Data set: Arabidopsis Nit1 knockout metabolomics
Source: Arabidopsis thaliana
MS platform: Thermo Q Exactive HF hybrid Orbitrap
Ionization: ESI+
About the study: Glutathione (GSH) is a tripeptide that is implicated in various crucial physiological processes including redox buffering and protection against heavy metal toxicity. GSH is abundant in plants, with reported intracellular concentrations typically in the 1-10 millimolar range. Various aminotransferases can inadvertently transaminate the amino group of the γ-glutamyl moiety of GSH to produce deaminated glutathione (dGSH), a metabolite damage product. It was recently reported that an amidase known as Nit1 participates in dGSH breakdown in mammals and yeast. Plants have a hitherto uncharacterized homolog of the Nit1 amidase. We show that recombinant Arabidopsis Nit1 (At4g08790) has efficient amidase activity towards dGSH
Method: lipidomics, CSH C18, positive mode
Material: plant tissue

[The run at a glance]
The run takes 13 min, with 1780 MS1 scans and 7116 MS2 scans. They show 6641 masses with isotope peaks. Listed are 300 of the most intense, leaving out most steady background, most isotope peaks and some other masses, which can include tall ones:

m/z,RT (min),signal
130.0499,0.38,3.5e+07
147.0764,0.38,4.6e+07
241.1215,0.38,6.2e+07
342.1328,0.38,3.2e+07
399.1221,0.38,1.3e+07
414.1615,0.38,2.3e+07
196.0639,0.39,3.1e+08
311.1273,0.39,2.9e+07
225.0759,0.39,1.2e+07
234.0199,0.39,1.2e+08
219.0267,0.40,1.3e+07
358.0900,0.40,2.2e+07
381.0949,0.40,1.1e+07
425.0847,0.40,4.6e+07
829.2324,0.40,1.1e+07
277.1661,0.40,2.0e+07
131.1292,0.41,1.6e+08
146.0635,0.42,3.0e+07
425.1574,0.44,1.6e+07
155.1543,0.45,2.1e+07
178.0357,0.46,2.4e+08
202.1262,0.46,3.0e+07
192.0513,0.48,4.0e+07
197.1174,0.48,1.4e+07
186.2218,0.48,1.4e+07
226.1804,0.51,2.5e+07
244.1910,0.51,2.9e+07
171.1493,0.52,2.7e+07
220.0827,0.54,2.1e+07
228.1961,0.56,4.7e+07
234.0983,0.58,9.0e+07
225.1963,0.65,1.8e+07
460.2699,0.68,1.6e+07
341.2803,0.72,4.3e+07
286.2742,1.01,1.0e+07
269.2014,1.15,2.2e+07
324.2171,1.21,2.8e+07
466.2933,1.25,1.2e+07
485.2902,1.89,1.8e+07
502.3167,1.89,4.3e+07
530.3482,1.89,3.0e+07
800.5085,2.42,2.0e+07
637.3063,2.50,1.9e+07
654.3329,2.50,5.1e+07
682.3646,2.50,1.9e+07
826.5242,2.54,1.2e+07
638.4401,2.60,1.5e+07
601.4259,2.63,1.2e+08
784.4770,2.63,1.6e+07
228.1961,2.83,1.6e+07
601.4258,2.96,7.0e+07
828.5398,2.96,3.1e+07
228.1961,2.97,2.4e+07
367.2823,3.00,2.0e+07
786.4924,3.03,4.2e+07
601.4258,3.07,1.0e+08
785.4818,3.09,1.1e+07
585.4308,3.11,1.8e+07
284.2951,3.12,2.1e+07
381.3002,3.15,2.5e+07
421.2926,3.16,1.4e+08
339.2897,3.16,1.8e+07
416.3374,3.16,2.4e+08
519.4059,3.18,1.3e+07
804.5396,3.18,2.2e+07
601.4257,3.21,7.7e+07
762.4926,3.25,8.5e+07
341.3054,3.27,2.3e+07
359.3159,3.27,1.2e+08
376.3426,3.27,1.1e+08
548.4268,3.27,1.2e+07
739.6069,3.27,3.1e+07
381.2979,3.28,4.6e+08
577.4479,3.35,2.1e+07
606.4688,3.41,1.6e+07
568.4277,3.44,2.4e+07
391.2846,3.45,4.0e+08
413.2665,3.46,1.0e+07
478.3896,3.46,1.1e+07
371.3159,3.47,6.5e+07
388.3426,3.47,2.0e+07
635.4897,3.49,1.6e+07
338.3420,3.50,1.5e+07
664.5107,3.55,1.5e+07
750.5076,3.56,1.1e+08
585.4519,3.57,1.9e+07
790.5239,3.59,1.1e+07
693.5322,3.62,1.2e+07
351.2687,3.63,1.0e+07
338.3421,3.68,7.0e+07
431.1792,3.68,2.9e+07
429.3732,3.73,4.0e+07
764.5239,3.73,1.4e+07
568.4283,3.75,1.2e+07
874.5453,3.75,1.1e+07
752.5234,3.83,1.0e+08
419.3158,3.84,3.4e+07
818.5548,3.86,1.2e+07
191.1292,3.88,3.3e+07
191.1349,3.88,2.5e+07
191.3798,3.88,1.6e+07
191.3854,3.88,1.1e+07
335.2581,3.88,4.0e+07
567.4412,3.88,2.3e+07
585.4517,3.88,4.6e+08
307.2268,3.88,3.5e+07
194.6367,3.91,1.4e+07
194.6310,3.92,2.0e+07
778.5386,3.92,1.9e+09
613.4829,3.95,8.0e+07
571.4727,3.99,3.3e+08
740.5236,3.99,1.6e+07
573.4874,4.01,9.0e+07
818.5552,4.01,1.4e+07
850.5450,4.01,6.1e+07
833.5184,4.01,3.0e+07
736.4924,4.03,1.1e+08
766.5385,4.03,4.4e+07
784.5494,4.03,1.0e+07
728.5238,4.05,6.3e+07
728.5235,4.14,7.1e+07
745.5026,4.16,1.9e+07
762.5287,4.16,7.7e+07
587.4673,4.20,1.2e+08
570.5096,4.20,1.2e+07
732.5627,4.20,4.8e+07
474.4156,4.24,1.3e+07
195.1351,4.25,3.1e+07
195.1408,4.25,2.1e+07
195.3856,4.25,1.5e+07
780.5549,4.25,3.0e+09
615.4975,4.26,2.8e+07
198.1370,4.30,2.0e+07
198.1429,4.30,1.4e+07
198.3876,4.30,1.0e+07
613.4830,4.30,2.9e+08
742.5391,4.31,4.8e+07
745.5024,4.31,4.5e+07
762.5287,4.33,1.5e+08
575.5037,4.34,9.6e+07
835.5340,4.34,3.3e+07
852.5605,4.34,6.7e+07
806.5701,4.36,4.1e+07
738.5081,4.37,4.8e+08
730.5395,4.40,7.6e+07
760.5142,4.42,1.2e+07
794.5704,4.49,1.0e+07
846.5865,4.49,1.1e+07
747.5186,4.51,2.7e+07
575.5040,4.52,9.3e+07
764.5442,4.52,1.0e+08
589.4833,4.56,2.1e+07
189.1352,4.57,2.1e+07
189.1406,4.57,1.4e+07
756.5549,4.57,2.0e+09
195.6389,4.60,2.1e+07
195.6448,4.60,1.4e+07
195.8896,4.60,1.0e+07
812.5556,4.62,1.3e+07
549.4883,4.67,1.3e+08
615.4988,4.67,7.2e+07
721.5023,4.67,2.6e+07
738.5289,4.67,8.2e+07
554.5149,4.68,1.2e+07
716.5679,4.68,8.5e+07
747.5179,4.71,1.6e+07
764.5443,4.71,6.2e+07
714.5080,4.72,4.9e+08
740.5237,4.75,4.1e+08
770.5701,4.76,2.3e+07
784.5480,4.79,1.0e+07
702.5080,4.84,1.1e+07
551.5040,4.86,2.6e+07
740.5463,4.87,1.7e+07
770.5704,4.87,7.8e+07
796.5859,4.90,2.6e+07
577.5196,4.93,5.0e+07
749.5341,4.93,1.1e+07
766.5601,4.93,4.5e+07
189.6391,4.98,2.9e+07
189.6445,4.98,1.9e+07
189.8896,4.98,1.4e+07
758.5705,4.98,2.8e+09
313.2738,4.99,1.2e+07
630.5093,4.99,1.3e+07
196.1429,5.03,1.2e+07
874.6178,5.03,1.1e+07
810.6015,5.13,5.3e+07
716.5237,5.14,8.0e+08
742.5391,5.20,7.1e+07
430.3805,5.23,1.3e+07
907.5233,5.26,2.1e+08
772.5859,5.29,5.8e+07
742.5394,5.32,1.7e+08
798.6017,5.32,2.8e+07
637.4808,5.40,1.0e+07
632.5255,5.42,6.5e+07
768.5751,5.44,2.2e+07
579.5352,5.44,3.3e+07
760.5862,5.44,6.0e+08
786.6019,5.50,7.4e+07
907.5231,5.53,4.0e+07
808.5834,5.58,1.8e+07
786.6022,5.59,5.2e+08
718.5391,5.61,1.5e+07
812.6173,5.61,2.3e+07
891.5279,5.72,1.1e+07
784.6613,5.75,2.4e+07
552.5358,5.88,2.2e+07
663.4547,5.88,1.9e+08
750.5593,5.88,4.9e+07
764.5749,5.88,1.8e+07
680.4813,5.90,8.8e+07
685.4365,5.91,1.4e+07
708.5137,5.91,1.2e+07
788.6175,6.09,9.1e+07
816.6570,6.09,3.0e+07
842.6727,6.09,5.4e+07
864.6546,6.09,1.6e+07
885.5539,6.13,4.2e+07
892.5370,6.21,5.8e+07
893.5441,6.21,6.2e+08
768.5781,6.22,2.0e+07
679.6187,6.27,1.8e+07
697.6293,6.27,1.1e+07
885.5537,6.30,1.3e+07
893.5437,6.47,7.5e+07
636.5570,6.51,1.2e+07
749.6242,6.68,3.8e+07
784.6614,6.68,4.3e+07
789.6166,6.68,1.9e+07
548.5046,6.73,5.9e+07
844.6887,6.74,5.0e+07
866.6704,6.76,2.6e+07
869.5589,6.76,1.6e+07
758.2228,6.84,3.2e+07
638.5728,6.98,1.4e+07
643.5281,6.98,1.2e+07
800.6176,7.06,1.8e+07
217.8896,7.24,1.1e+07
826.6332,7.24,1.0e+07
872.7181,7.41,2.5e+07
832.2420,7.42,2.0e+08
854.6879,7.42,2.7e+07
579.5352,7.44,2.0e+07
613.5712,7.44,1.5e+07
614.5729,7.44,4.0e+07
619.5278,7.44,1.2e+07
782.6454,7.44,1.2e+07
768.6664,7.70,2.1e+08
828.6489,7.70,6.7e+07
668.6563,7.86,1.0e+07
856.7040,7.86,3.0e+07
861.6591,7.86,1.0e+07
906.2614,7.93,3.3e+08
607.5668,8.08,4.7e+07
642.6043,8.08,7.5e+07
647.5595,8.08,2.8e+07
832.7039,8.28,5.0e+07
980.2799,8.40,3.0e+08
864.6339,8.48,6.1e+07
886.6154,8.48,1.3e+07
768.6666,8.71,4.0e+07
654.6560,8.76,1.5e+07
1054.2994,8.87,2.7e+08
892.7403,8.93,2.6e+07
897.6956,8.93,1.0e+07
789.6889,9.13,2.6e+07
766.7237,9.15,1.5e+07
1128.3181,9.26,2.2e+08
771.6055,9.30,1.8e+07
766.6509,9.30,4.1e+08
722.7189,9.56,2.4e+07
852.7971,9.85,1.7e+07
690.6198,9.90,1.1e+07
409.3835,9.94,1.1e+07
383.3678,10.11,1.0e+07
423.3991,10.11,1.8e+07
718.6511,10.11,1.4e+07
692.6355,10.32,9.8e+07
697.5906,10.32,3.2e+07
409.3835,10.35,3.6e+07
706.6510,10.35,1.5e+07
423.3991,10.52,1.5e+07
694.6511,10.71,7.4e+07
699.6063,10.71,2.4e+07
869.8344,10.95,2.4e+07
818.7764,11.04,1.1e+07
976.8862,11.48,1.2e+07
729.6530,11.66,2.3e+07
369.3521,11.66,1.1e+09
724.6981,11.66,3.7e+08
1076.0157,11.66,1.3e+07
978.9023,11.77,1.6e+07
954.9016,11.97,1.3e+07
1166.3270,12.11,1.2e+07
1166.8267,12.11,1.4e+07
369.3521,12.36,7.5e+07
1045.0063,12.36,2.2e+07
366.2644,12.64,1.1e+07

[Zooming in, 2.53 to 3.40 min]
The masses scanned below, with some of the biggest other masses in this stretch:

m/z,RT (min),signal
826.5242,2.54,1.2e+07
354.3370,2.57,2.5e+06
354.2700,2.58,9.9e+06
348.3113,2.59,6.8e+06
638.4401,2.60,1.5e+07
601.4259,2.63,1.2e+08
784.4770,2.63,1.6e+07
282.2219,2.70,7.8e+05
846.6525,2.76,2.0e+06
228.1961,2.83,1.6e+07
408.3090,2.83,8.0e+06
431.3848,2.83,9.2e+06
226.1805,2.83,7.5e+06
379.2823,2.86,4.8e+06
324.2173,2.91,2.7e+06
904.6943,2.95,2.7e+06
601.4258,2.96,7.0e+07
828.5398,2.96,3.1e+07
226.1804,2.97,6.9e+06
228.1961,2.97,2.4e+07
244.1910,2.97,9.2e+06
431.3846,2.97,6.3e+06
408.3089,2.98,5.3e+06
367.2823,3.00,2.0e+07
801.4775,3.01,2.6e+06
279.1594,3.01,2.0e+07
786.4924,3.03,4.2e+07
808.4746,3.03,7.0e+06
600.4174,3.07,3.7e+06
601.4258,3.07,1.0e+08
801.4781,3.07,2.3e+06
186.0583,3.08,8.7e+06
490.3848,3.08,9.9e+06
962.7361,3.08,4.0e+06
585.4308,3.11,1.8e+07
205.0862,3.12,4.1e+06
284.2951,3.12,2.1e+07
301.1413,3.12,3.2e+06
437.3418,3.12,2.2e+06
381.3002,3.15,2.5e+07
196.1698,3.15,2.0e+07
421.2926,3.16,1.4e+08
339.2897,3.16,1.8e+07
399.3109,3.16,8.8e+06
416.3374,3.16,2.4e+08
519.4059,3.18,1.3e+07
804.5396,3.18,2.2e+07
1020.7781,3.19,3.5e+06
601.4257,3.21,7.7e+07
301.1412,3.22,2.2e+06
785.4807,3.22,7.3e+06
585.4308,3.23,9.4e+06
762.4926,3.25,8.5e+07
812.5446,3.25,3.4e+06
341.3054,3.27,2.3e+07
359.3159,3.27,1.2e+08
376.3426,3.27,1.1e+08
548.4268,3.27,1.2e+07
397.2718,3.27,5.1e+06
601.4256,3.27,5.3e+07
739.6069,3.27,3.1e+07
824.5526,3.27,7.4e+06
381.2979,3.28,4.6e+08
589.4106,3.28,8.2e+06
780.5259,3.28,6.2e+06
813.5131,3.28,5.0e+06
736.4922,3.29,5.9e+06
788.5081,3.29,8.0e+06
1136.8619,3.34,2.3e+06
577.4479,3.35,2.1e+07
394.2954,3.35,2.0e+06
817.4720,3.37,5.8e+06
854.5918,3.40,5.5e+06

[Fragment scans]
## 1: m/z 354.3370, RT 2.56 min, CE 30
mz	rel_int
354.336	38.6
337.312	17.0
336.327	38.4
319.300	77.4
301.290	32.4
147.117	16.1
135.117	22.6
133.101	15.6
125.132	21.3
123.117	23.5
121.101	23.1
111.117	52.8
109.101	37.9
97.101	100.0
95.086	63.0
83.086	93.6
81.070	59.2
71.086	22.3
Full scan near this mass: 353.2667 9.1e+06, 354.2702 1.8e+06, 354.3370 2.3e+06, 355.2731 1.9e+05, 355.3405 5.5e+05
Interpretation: Ion formula C22H44NO2+; adduct and structure open.
Annotated peaks: 71.086: C5H11+; 81.070: C6H9+; 83.086: C6H11+; 95.086: C7H11+; 97.101: C7H13+; 109.101: C8H13+; 111.117: C8H15+; 121.101: C9H13+; 123.117: C9H15+; 125.132: C9H17+; 133.101: C10H13+; 135.117: C10H15+; 147.117: C11H15+; 301.290: C22H37+ (2 H2O + NH3 lost); 319.300: C22H39O+ (H2O + NH3 lost); 336.327: C22H42NO+ (H2O lost); 354.336: C22H44NO2+ precursor

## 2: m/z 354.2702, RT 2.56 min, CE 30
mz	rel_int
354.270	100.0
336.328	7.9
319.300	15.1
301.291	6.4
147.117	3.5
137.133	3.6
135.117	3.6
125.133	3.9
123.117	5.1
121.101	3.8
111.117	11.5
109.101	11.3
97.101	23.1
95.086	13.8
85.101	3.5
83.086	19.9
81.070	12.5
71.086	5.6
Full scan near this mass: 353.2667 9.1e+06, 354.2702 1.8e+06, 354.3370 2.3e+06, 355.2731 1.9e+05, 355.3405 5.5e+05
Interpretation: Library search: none. No confident formula. Fragments with one fitting formula: 147.117 C11H15+, 137.133 C10H17+, 135.117 C10H15+, 125.133 C9H17+, 123.117 C9H15+, 121.101 C9H13+, 111.117 C8H15+, 109.101 C8H13+, 97.101 C7H13+, 95.086 C7H11+, 85.101 C6H13+, 83.086 C6H11+, 81.070 C6H9+, 71.086 C5H11+. The spectrum may be mixed.

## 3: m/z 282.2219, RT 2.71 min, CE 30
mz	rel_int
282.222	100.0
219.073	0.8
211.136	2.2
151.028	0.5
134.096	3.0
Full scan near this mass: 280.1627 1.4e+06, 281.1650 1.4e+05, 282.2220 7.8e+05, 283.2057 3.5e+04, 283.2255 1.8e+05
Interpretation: Ion formula C20H28N+; adduct and structure open.
Annotated peaks: 134.096: C9H12N+ (C11H16 lost); 211.136: C15H17N+•; 282.222: C20H28N+ precursor

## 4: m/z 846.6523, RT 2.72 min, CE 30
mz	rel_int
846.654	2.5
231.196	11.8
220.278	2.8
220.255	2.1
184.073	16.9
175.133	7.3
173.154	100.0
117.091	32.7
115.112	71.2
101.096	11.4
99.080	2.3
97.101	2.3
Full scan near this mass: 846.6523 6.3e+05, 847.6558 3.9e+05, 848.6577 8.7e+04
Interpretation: C43H92NO14+; most likely C43H88O14 as [M+NH4]+. No structure assigned. Class: Organooxygen compounds.
Structure candidates for C43H88O14 [M+NH4]+, most likely first: 0.17 CCCCOCC(C)OCC(C)OCC(C)OCC(C)OCC(C)OCC(C)OCC(C)OCC(C)OCC(C)OCC(C)OCC(C)OCC(C)OCC(C)O (in silico); 0.09 CCCCOC(C)COC(C)COC(C)COC(C)COC(C)COC(C)COC(C)COC(C)COC(C)COC(C)COC(C)COC(C)COC(C)CO; 0.74 something else
Annotated peaks: 101.096: C6H13O+; 115.112: C7H15O+; 117.091: C6H13O2+; 173.154: C10H21O2+; 175.133: C9H19O3+; 231.196: C13H27O3+; 846.654: C43H92NO14+ precursor

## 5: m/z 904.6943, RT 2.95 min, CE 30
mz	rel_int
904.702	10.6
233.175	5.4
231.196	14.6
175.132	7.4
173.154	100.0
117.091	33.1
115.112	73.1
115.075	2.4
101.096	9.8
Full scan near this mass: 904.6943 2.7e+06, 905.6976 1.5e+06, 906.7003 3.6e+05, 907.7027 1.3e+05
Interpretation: Tentative composition C46H98NO15+. Class: Organooxygen compounds.
Structure candidates for C46H94O15 [M+NH4]+, most likely first: 0.43 CCCCOCC(C)OCC(C)OCC(C)OCC(C)OCC(C)OCC(C)OCC(C)OCC(C)OCC(C)OCC(C)OCC(C)OCC(C)OCC(C)OCC(C)O; 0.09 CCCCOC(C)COC(C)COC(C)COC(C)COC(C)COC(C)COC(C)COC(C)COC(C)COC(C)COC(C)COC(C)COC(C)COC(C)CO; 0.48 something else
Annotated peaks: 101.096: C6H13O+; 115.112: C7H15O+; 117.091: C6H13O2+; 173.154: C10H21O2+; 175.132: C9H19O3+; 231.196: C13H27O3+; 233.175: C12H25O4+; 904.702: C46H98NO15+ precursor

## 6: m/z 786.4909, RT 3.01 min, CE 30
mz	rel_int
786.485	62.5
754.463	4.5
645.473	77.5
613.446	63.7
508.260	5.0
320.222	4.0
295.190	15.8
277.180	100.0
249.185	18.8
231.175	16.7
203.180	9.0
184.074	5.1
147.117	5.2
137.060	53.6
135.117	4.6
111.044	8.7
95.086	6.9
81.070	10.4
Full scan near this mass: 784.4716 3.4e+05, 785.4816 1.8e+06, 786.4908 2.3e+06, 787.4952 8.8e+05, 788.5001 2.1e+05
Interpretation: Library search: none. No confident formula. Precursor loses C2H8NO4P to 645.473. Fragments with one fitting formula: 147.117 C11H15+, 137.060 C8H9O2+, 111.044 C6H7O2+, 95.086 C7H11+, 81.070 C6H9+.

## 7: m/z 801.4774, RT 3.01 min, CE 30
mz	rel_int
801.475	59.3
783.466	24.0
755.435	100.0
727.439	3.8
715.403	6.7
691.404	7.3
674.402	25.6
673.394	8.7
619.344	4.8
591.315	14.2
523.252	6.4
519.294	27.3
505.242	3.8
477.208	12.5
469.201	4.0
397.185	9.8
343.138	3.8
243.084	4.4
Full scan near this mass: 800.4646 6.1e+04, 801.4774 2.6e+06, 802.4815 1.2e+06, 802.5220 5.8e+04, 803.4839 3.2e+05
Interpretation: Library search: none. No confident formula. Precursor loses H2O to 783.466, C2H6O to 755.435.

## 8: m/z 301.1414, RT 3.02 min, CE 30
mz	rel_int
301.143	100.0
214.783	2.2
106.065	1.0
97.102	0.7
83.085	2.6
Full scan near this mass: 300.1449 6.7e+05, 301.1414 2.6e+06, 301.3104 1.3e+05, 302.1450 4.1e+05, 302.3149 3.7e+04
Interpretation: [M+Na]+ of C16H22O4; a weak lead is Dibutyl phthalate, CCCCOC(=O)c1ccccc1C(=O)OCCCC or something close to it. Class: Benzene and substituted derivatives. Another ion of the same compound would help confirm this.
Annotated peaks: 83.085: C6H11+; 97.102: C7H13+; 301.143: C16H22NaO4+ precursor

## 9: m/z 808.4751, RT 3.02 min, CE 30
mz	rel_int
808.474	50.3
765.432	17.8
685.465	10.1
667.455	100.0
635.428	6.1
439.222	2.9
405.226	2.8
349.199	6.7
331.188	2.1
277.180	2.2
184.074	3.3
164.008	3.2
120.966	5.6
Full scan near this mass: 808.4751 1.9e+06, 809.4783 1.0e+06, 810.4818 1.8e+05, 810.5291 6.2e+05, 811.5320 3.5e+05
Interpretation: Likely the lipid PE 36:5;O3 (C41H72NO11P, [M+Na]+).
Annotated peaks: 349.199: C18H30NaO5+; 667.455: C39H64NaO7+ (C2H8NO4P lost); 765.432: C39H67NaO11P+ (C2H5N lost); 808.474: C41H72NNaO11P+ precursor

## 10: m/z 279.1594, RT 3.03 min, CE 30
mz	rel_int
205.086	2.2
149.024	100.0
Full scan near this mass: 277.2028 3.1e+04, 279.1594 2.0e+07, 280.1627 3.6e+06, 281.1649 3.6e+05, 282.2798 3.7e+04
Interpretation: [M+H]+ of C16H22O4; a weak lead is Dibutyl phthalate, CCCCOC(=O)c1ccccc1C(=O)OCCCC or something close to it. Class: Benzene and substituted derivatives.
Structure candidates for C16H22O4 [M+H]+, most likely first: 0.48 Dibutyl phthalate, CCCCOC(=O)c1ccccc1C(=O)OCCCC; 0.07 Diisobutyl phthalate, CC(C)COC(=O)c1ccccc1C(=O)OCC(C)C; 0.05 Octyl hydrogen phthalate, CCCCCCCCOC(=O)c1ccccc1C(=O)O; 0.04 MEHP, CCCCC(CC)COC(=O)c1ccccc1C(=O)O; 0.36 something else
Annotated peaks: 149.024: C8H5O3+ (C8H18O lost)

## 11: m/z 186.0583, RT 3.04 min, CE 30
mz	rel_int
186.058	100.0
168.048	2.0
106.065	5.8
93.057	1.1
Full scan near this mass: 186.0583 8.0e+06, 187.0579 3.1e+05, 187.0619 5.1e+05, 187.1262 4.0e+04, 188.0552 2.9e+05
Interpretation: Tentative composition C8H12NO2S+. The call may need more than this one scan.
Annotated peaks: 93.057: C6H7N+•; 106.065: C7H8N+ (CH4O2S lost); 168.048: C8H10NOS+ (H2O lost); 186.058: C8H12NO2S+ precursor

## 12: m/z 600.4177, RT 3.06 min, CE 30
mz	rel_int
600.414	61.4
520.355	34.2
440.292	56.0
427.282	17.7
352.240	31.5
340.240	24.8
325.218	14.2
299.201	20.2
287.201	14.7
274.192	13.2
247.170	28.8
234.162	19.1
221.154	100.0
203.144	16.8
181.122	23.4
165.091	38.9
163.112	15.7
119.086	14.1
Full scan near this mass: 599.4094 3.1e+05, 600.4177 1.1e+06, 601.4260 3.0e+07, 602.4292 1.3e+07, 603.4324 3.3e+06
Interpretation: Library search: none. No confident formula. Fragments with one fitting formula: 165.091 C10H13O2+, 163.112 C11H15O+, 119.086 C9H11+.

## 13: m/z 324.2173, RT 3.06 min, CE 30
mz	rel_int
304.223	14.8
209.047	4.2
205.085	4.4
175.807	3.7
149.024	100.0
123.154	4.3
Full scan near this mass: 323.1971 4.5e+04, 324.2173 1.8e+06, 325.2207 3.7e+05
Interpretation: C18H30NO4+; most likely C18H26O4 as [M+NH4]+. No structure assigned. Class: Benzene and substituted derivatives.
Structure candidates for C18H26O4 [M+NH4]+, most likely first: 0.13 1-O-butyl 2-O-hexyl benzene-1,2-dicarboxylate, CCCCCCOC(=O)c1ccccc1C(=O)OCCCC; 0.87 something else
Annotated peaks: 149.024: C8H5O3+

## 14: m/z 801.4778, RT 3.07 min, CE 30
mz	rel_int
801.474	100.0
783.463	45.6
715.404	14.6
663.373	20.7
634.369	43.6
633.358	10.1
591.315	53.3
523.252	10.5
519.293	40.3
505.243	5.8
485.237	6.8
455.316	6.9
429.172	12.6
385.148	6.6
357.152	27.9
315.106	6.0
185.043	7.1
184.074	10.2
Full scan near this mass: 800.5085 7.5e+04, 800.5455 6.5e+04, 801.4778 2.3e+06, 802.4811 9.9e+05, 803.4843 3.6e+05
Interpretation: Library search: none. No confident formula.

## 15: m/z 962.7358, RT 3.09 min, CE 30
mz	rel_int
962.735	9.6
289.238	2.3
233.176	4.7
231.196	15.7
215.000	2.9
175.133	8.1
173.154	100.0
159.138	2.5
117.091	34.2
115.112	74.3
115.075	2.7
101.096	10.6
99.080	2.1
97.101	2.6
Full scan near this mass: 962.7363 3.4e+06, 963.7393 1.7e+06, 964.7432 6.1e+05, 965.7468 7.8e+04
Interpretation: Tentative composition C49H104NO16+.
Structure candidates for C49H100O16 [M+NH4]+, most likely first: 0.13 CCCCOCC(C)OCC(C)OCC(C)OCC(C)OCC(C)OCC(C)OCC(C)OCC(C)OCC(C)OCC(C)OCC(C)OCC(C)OCC(C)OCC(C)OCC(C)O (in silico); 0.87 something else
Annotated peaks: 101.096: C6H13O+; 115.112: C7H15O+; 117.091: C6H13O2+; 173.154: C10H21O2+; 175.133: C9H19O3+; 231.196: C13H27O3+; 233.176: C12H25O4+; 962.735: C49H104NO16+ precursor

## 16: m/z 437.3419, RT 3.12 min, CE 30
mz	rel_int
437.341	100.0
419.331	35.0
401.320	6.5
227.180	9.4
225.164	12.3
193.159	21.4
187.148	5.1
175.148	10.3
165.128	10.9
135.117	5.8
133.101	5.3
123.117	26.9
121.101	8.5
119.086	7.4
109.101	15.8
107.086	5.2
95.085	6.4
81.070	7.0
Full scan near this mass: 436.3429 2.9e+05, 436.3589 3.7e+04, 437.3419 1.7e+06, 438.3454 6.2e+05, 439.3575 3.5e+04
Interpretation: Ion formula C30H45O2+; adduct and structure open.
Annotated peaks: 81.070: C6H9+; 95.085: C7H11+; 107.086: C8H11+; 109.101: C8H13+; 119.086: C9H11+; 121.101: C9H13+; 123.117: C9H15+; 133.101: C10H13+; 135.117: C10H15+; 165.128: C11H17O+; 175.148: C13H19+; 187.148: C14H19+; 193.159: C13H21O+; 225.164: C17H21+; 227.180: C17H23+; 401.320: C30H41+ (2 H2O lost); 419.331: C30H43O+ (H2O lost); 437.341: C30H45O2+ precursor

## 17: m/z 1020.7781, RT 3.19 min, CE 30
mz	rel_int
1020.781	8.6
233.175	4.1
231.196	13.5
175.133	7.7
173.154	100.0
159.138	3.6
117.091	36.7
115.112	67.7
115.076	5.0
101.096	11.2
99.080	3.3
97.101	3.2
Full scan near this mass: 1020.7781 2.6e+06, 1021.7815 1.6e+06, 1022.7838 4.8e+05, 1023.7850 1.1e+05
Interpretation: Tentative composition C52H110NO17+.
Structure candidates for C52H106O17 [M+NH4]+, most likely first: 0.48 CCCCOCC(C)OCC(C)OCC(C)OCC(C)OCC(C)OCC(C)OCC(C)OCC(C)OCC(C)OCC(C)OCC(C)OCC(C)OCC(C)OCC(C)OCC(C)OCC(C)O; 0.52 something else
Annotated peaks: 101.096: C6H13O+; 115.076: C6H11O2+; 115.112: C7H15O+; 117.091: C6H13O2+; 173.154: C10H21O2+; 175.133: C9H19O3+; 231.196: C13H27O3+; 233.175: C12H25O4+; 1020.781: C52H110NO17+ precursor

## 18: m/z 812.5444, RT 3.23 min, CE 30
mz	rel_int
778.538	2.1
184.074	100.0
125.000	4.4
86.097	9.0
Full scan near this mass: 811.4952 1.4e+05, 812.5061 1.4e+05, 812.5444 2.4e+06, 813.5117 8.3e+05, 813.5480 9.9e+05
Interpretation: Ion formula C44H79NO10P+; adduct and structure open. Class: Glycerophospholipids.
Annotated peaks: 86.097: C5H12N+; 125.000: C2H6O4P+; 184.074: C5H15NO4P+

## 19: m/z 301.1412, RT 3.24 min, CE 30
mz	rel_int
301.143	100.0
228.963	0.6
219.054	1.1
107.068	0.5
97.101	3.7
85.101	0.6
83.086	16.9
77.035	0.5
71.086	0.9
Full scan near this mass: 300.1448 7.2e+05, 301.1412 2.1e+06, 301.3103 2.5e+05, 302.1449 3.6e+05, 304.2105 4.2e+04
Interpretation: Ion formula C16H22NaO4+; adduct and structure open. Class: Benzene and substituted derivatives. Another ion of the same compound would help confirm this.
Annotated peaks: 71.086: C5H11+; 83.086: C6H11+; 97.101: C7H13+; 301.143: C16H22NaO4+ precursor

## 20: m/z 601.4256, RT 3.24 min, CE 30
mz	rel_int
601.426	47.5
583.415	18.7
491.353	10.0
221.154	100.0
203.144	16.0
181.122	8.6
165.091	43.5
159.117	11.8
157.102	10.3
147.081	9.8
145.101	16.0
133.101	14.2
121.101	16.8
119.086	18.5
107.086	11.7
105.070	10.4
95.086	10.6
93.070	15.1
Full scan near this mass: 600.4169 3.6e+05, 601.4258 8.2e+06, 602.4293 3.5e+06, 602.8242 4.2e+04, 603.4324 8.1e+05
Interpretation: Ion formula C40H57O4+; adduct and structure open. Class: Prenol lipids.
Annotated peaks: 93.070: C7H9+; 95.086: C7H11+; 105.070: C8H9+; 107.086: C8H11+; 119.086: C9H11+; 121.101: C9H13+; 133.101: C10H13+; 145.101: C11H13+; 147.081: C10H11O+; 157.102: C12H13+; 159.117: C12H15+; 165.091: C10H13O2+; 181.122: C11H17O2+; 203.144: C14H19O+; 221.154: C14H21O2+; 491.353: C33H47O3+ (C7H10O lost); 583.415: C40H55O3+ (H2O lost); 601.426: C40H57O4+ precursor

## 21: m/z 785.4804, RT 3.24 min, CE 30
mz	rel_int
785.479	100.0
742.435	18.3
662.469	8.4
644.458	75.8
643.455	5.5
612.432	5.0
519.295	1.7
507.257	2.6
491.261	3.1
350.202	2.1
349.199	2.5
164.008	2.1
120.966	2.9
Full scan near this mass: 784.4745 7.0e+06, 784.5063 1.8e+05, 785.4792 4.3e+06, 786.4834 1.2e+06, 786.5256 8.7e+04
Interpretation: Tentative composition C39H72NNaO11P+. What was isolated is the M+1 isotope of that ion.

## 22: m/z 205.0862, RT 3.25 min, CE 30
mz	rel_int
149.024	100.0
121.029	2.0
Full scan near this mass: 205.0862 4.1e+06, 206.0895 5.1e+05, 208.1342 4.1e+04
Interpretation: Ion formula C12H13O3+; adduct and structure open.
Annotated peaks: 149.024: C8H5O3+ (C4H8 lost)

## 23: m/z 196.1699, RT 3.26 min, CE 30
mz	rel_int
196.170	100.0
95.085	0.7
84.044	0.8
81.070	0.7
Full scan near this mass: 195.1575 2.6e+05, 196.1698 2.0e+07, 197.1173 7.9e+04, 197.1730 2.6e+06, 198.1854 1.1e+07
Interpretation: Ion formula C12H22NO+; adduct and structure open.
Annotated peaks: 81.070: C6H9+ (C6H13NO lost); 84.044: C4H6NO+ (C8H16 lost); 95.085: C7H11+ (C5H11NO lost); 196.170: C12H22NO+ precursor

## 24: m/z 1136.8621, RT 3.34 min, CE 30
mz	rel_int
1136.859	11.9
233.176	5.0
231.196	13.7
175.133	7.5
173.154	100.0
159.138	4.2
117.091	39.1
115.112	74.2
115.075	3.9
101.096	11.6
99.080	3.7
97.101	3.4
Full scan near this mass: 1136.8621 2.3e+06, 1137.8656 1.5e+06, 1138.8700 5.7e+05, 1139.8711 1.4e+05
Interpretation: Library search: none. No confident formula. Fragments with one fitting formula: 173.154 C10H21O2+, 117.091 C6H13O2+, 115.112 C7H15O+, 101.096 C6H13O+.

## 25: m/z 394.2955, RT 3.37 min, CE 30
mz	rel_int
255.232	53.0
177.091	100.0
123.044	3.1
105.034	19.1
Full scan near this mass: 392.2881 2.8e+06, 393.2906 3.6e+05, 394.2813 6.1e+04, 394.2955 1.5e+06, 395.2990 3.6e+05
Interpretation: Ion formula C23H40NO4+; adduct and structure open. Class: Benzene and substituted derivatives.
Annotated peaks: 105.034: C7H5O+; 177.091: C11H13O2+; 255.232: C16H31O2+ (C7H9NO2 lost)

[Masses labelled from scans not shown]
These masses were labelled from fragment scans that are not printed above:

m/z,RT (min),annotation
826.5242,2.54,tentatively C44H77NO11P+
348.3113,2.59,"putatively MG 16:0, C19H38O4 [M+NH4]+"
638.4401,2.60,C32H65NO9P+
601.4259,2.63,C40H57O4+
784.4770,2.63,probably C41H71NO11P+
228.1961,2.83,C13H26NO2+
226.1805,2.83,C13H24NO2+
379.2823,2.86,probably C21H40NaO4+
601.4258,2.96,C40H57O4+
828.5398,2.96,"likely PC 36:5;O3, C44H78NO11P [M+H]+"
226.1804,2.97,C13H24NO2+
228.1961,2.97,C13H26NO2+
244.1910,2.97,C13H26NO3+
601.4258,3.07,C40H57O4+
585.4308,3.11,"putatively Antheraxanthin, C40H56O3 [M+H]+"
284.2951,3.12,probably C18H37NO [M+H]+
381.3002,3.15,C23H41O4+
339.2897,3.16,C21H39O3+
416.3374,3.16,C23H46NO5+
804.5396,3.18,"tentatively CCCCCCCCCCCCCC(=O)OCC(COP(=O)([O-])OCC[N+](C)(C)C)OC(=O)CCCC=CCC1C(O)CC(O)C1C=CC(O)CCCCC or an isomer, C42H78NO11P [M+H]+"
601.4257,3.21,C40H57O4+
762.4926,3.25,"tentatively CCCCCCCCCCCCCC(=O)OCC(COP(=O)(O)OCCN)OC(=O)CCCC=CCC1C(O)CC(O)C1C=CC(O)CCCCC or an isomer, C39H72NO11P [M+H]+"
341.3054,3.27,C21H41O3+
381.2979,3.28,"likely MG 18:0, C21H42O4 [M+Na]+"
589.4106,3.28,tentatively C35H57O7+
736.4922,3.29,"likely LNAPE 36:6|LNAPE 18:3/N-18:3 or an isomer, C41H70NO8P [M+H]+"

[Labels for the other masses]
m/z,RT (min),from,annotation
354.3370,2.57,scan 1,C22H44NO2+
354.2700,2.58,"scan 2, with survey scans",probably an isotope peak of 353.2666
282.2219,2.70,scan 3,C20H28N+
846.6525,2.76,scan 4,probably C43H88O14 [M+NH4]+
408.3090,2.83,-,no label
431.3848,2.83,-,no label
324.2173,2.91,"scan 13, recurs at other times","probably C18H26O4 [M+NH4]+ (perhaps background, or a peak's tail)"
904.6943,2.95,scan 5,tentatively C46H98NO15+
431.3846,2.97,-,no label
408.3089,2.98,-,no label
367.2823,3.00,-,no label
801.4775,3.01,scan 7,no label
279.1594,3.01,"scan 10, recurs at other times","tentatively Dibutyl phthalate or an isomer, C16H22O4 [M+H]+, usually a lab contaminant (perhaps background, or a peak's tail)"
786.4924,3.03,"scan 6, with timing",probably [M+H]+ of the molecule that gives 808.4746 (likely PE 36:5;O3)
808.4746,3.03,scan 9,"likely PE 36:5;O3, C41H72NO11P [M+Na]+"
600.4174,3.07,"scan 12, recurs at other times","no label (perhaps background, or a peak's tail)"
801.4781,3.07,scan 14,no label
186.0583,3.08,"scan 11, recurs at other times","tentatively C8H12NO2S+ (perhaps background, or a peak's tail)"
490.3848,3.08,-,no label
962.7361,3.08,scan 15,tentatively C49H104NO16+
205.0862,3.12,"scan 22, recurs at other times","C12H13O3+ (perhaps background, or a peak's tail)"
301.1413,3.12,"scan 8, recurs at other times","tentatively Dibutyl phthalate or an isomer, C16H22O4 [M+Na]+, usually a lab contaminant (perhaps background, or a peak's tail)"
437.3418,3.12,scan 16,C30H45O2+
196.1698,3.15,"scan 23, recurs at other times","C12H22NO+ (perhaps background, or a peak's tail)"
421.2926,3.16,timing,probably [M+Na]+ of the molecule that gives 416.3374 (C23H42O5)
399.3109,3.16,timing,probably [M+H]+ of the molecule that gives 416.3374 (C23H42O5)
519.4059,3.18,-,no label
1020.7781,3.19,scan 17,tentatively C52H110NO17+
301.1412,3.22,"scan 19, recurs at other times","probably C16H22NaO4+ (perhaps background, or a peak's tail)"
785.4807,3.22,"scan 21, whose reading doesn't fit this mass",no label
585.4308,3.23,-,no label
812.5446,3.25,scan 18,C44H79NO10P+
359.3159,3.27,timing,probably [M+H]+ of the molecule that gives 381.2979 (likely MG 18:0)
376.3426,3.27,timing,probably [M+NH4]+ of the molecule that gives 381.2979 (likely MG 18:0)
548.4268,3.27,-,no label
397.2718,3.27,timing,probably [M+K]+ of the molecule that gives 381.2979 (likely MG 18:0)
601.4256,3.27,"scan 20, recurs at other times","C40H57O4+ (perhaps background, or a peak's tail)"
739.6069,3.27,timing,probably [2M+Na]+ of the molecule that gives 381.2979 (likely MG 18:0)
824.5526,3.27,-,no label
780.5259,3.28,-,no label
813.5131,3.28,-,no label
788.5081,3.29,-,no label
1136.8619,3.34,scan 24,no label
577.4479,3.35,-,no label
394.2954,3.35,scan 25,C23H40NO4+
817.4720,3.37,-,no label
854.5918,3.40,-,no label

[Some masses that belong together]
- At 3.03 min, 2 masses probably come from one molecule, likely PE 36:5;O3 (C41H72NO11P): 808.4746 [M+Na]+ and 786.4924 [M+H]+.
- At 3.16 min, 3 masses probably come from one molecule, C23H42O5: 416.3374 [M+NH4]+, 399.3109 [M+H]+ and 421.2926 [M+Na]+.
- At 3.28 min, 5 masses probably come from one molecule, likely MG 18:0 (C21H42O4): 381.2979 [M+Na]+, 359.3159 [M+H]+, 376.3426 [M+NH4]+, 397.2718 [M+K]+ and 739.6069 [2M+Na]+.